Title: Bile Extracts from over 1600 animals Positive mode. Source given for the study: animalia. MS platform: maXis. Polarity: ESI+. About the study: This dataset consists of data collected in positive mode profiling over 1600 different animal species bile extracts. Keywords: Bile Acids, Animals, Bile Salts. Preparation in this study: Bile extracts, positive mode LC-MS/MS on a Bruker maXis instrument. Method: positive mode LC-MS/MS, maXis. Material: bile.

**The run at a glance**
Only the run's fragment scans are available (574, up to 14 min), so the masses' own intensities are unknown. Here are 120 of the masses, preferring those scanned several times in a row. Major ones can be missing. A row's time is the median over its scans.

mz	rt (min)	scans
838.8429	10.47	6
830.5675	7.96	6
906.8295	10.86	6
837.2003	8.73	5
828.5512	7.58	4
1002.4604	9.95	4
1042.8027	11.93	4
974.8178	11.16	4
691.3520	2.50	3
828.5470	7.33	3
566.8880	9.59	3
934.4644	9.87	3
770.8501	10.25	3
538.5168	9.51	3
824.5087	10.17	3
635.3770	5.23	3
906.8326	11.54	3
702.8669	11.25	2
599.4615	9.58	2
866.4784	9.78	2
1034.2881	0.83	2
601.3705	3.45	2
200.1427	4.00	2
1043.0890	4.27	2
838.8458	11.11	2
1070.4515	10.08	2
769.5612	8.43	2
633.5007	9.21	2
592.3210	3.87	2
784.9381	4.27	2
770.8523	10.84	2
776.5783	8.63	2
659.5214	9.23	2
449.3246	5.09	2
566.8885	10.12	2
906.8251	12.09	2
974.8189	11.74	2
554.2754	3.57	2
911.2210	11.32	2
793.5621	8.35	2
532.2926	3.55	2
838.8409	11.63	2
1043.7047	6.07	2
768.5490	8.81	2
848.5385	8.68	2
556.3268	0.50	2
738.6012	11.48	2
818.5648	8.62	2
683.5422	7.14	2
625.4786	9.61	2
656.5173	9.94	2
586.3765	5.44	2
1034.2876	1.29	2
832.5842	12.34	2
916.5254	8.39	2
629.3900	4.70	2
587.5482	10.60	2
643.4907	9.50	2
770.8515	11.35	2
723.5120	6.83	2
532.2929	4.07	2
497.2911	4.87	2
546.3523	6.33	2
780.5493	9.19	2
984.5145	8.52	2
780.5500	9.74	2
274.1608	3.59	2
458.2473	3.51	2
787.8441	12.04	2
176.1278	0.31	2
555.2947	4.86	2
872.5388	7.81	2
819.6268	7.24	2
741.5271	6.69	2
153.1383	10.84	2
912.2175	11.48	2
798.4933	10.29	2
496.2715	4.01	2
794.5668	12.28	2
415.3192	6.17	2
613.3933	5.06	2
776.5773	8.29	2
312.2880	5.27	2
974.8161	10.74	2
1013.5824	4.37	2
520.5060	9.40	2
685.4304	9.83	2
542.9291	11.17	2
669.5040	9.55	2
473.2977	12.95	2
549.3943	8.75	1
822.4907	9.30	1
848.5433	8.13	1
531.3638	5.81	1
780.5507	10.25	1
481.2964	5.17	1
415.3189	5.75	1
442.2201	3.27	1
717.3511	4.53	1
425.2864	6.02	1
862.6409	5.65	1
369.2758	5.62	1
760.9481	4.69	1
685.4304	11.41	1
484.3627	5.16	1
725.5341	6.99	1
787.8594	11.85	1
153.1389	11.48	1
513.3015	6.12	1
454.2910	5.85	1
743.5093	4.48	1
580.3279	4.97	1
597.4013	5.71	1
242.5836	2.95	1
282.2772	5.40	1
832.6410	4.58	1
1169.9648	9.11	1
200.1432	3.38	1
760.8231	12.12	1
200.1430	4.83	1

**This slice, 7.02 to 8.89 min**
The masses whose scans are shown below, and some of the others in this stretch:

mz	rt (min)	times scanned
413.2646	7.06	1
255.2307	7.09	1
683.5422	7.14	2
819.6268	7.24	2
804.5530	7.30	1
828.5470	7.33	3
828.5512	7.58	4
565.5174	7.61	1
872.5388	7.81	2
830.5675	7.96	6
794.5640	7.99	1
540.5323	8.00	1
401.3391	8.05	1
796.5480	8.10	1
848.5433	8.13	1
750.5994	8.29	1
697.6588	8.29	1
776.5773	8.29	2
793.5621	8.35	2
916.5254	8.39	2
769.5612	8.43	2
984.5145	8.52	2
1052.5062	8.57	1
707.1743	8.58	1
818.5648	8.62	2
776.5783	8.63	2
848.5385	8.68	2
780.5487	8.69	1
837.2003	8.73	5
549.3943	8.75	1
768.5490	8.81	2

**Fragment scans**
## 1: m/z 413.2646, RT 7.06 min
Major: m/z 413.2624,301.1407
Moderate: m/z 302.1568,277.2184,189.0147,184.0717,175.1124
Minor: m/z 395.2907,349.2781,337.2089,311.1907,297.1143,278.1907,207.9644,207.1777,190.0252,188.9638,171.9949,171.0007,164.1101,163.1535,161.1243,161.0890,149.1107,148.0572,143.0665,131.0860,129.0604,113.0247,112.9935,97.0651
C24H38NaO4+; most likely C24H38O4 as [M+Na]+. No structure assigned. Estimated probability 0.89. Class: Benzene and substituted derivatives.
Peaks: m/z 413.2624 C24H38NaO4+ (precursor); m/z 301.1407 C16H22NaO4+; m/z 189.0147 C8H6NaO4+; m/z 175.1124 C12H15O+; m/z 143.0665 C5H12NaO3+; m/z 131.0860 C10H11+; m/z 97.0651 C6H9O+
Structure candidates for C24H38O4 [M+Na]+, most likely first: Dioctyl Phthalate, CCCCCCCCOC(=O)c1ccccc1C(=O)OCCCCCCCC 15%; Diisooctyl phthalate, CC(C)CCCCCOC(=O)c1ccccc1C(=O)OCCCCCC(C)C 8%; CCCCCCC(C)OC(=O)c1ccccc1C(=O)OC(C)CCCCCC 7%; other 70%

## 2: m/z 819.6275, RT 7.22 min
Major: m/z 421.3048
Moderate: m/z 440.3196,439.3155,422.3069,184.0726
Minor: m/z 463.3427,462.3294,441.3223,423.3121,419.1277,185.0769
Tentative composition C54H84NaO4+. Estimated probability 0.59.
Peaks: m/z 421.3048 C27H42NaO2+

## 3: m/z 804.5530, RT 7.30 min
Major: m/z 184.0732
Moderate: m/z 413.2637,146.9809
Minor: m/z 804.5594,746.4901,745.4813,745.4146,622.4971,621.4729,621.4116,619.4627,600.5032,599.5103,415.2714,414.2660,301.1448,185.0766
Lipid PC 38:7 (C46H78NO8P, [M+H]+); chains and positions are not fixed. Estimated probability 0.94.

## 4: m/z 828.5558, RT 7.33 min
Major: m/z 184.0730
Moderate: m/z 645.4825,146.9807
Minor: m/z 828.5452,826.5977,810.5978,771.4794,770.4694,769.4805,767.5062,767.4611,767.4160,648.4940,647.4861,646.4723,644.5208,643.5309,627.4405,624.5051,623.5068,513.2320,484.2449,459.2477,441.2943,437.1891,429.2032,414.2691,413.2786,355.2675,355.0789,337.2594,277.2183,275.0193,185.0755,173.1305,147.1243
Tentative composition C46H80NNaO8P+. Estimated probability 0.89. Class: Glycerophospholipids.
Peaks: m/z 828.5452 C46H80NNaO8P+ (precursor); m/z 769.4805 C43H71NaO8P+; m/z 146.9807 C2H5NaO4P+

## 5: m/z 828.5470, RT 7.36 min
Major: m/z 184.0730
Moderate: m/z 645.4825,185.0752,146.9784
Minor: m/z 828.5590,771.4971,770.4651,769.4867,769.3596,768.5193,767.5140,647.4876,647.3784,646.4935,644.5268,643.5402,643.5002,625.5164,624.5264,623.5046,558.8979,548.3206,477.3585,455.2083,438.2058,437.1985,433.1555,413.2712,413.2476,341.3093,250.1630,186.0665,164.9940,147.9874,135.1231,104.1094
Probably PC 40:9, C48H78NO8P, as [M+H]+. Estimated probability 0.75.

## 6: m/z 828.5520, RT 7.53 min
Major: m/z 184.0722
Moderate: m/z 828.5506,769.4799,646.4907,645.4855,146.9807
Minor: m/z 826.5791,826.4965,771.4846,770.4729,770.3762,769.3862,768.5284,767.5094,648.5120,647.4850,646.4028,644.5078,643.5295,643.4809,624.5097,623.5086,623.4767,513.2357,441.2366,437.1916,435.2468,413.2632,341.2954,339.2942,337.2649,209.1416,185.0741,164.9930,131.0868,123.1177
Tentative composition C46H80NNaO8P+. Estimated probability 0.89. Class: Glycerophospholipids.
Peaks: m/z 828.5506 C46H80NNaO8P+ (precursor); m/z 771.4846 C43H73NaO8P+; m/z 770.4729 C42H70NNaO8P+; m/z 769.4799 C43H71NaO8P+; m/z 623.5086 C36H73NaO4P+; m/z 146.9807 C2H5NaO4P+

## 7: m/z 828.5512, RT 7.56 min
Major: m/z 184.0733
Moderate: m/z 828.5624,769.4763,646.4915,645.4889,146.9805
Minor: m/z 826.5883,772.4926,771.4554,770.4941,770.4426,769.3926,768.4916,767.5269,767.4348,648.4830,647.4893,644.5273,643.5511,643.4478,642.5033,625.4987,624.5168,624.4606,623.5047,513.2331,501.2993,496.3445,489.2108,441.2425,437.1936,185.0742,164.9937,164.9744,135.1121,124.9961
Tentative composition C46H80NNaO8P+. Estimated probability 0.89. Class: Glycerophospholipids.
Peaks: m/z 769.4763 C43H71NaO8P+; m/z 146.9805 C2H5NaO4P+

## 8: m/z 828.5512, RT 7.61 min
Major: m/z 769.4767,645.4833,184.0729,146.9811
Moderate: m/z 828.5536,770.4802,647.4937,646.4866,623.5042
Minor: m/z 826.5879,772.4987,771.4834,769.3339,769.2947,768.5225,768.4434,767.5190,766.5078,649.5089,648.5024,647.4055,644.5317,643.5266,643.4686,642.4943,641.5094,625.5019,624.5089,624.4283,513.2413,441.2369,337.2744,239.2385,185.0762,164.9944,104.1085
Ion formula C46H80NNaO8P+; adduct and structure open. Estimated probability 0.98. Class: Glycerophospholipids.
Peaks: m/z 828.5536 C46H80NNaO8P+ (precursor); m/z 769.4767 C43H71NaO8P+; m/z 146.9811 C2H5NaO4P+

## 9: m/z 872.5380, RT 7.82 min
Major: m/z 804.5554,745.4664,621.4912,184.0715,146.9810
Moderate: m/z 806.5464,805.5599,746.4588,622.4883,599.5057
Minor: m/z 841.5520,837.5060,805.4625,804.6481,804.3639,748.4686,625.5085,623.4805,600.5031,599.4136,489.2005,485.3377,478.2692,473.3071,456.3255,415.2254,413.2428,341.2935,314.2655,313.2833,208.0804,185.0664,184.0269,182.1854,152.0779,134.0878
Tentative composition C47H80NNaO10P+. Another ion of the same compound would help confirm this.

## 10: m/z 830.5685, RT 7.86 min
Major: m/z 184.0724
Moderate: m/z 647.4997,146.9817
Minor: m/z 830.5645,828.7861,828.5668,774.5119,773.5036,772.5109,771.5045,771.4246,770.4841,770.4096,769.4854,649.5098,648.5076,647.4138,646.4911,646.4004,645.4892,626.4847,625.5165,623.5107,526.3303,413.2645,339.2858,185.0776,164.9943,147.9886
Ion formula C46H82NNaO8P+; adduct and structure open. Estimated probability 0.94. Class: Glycerophospholipids.
Peaks: m/z 830.5645 C46H82NNaO8P+ (precursor); m/z 146.9817 C2H5NaO4P+

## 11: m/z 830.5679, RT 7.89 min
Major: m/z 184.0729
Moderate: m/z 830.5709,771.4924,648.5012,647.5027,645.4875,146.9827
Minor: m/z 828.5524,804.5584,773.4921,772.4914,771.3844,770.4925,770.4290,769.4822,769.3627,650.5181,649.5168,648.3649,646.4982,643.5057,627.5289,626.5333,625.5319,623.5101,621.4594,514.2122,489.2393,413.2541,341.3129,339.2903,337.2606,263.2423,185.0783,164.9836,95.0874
Ion formula C46H82NNaO8P+; adduct and structure open. Estimated probability 0.94. Class: Glycerophospholipids.
Peaks: m/z 830.5709 C46H82NNaO8P+ (precursor); m/z 772.4914 C42H72NNaO8P+; m/z 771.4924 C43H73NaO8P+

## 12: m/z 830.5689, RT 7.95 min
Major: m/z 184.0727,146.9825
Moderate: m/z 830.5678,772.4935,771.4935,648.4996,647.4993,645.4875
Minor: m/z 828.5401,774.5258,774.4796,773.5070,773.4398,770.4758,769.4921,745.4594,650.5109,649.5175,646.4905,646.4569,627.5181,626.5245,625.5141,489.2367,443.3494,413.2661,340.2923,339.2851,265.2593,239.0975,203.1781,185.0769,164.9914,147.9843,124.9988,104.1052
Ion formula C46H82NNaO8P+; adduct and structure open. Estimated probability 0.94. Class: Glycerophospholipids.
Peaks: m/z 830.5678 C46H82NNaO8P+ (precursor); m/z 773.5070 C43H75NaO8P+; m/z 771.4935 C43H73NaO8P+; m/z 339.2851 C19H40NaO3+

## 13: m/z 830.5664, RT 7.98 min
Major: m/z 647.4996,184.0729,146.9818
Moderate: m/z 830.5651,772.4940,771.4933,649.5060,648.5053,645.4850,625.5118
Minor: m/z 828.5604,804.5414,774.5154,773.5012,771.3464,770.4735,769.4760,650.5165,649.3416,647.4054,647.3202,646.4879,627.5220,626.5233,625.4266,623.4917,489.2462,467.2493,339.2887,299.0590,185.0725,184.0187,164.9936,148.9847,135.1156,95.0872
Ion formula C46H82NNaO8P+; adduct and structure open. Estimated probability 0.94. Class: Glycerophospholipids.
Peaks: m/z 830.5651 C46H82NNaO8P+ (precursor); m/z 773.5012 C43H75NaO8P+; m/z 771.4933 C43H73NaO8P+; m/z 146.9818 C2H5NaO4P+

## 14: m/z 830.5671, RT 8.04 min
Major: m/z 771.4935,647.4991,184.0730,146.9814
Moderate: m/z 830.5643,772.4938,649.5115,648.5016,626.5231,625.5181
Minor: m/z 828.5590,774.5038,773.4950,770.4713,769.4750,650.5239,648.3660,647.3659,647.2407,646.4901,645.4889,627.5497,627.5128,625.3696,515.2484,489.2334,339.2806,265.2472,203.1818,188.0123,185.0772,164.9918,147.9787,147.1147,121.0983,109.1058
C46H82NNaO8P+; most likely C46H82NO8P as [M+Na]+. No structure assigned. Estimated probability 0.73. Class: Glycerophospholipids.
Peaks: m/z 830.5643 C46H82NNaO8P+ (precursor); m/z 771.4935 C43H73NaO8P+; m/z 647.3659 C34H57NaO8P+; m/z 489.2334 C25H39NaO6P+; m/z 164.9918 C2H7NaO5P+; m/z 146.9814 C2H5NaO4P+

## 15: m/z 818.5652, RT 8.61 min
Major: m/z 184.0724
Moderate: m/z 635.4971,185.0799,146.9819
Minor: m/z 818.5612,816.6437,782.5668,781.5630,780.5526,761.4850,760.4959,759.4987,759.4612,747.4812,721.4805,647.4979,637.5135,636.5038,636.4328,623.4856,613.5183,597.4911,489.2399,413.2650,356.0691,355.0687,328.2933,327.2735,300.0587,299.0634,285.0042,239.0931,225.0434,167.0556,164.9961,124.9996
Ion formula C45H82NNaO8P+; adduct and structure open. Estimated probability 0.94. Class: Glycerophospholipids.
Peaks: m/z 818.5612 C45H82NNaO8P+ (precursor); m/z 636.5038 C36H72NNaO4P+; m/z 185.0799 C9H13O4+; m/z 146.9819 C2H5NaO4P+

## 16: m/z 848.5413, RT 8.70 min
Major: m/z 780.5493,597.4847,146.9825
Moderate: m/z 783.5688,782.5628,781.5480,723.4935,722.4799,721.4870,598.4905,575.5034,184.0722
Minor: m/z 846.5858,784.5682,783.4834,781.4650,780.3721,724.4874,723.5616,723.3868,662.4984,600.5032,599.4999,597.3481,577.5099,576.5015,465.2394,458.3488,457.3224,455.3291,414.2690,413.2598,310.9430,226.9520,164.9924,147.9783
Tentative composition C45H80NNaO10P+. Another ion of the same compound would help confirm this. Estimated probability 0.69.
Peaks: m/z 600.5032 C33H72NNaO4P+; m/z 164.9924 C2H7NaO5P+

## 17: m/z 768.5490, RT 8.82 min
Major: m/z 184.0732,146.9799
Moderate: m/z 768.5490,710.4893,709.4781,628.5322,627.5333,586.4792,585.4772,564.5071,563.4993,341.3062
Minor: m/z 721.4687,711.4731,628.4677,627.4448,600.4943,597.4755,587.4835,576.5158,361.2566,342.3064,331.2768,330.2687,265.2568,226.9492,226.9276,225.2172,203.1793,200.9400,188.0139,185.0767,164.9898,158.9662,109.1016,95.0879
Tentative composition C43H79NO8P+. Estimated probability 0.52. Class: Glycerophospholipids.
Peaks: m/z 768.5490 C43H79NO8P+ (precursor); m/z 709.4781 C40H70O8P+; m/z 627.5333 C41H71O4+; m/z 564.5071 C32H71NO4P+; m/z 563.4993 C36H67O4+; m/z 203.1793 C15H23+

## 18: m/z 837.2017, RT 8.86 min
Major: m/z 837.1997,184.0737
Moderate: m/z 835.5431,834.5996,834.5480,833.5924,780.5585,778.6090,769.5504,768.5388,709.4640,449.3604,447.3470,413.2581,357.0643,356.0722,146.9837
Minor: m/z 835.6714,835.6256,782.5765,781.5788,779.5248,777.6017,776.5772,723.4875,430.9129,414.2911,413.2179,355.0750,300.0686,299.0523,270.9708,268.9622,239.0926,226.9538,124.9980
Likely siloxane background ion. A better scan would help confirm this. Estimated probability 0.92.

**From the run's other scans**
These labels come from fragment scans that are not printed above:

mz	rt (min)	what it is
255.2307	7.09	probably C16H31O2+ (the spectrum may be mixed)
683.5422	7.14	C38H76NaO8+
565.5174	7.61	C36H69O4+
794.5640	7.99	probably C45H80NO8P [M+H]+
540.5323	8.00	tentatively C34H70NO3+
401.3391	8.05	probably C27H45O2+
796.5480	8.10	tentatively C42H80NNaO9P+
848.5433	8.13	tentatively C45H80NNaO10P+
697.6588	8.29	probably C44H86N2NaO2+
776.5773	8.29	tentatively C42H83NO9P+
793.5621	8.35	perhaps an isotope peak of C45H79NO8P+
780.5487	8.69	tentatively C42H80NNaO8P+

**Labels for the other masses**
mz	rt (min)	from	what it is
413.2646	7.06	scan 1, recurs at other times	probably C24H38O4 [M+Na]+ (perhaps background, or a peak's tail)
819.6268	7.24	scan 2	tentatively C54H84NaO4+
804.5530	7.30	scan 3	PC 38:7, C46H78NO8P [M+H]+
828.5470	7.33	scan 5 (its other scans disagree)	likely PC 40:9, C48H78NO8P [M+H]+
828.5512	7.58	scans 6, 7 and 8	tentatively C46H80NNaO8P+
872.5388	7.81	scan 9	tentatively C47H80NNaO10P+
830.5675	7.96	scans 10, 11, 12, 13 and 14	probably C46H82NO8P [M+Na]+
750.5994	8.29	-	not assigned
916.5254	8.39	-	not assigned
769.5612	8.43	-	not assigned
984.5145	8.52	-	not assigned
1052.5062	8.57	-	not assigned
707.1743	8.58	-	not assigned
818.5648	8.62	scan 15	C45H82NNaO8P+
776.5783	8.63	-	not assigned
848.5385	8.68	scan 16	tentatively C45H80NNaO10P+
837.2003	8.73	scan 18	probably a siloxane background ion
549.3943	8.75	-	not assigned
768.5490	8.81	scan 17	tentatively C43H79NO8P+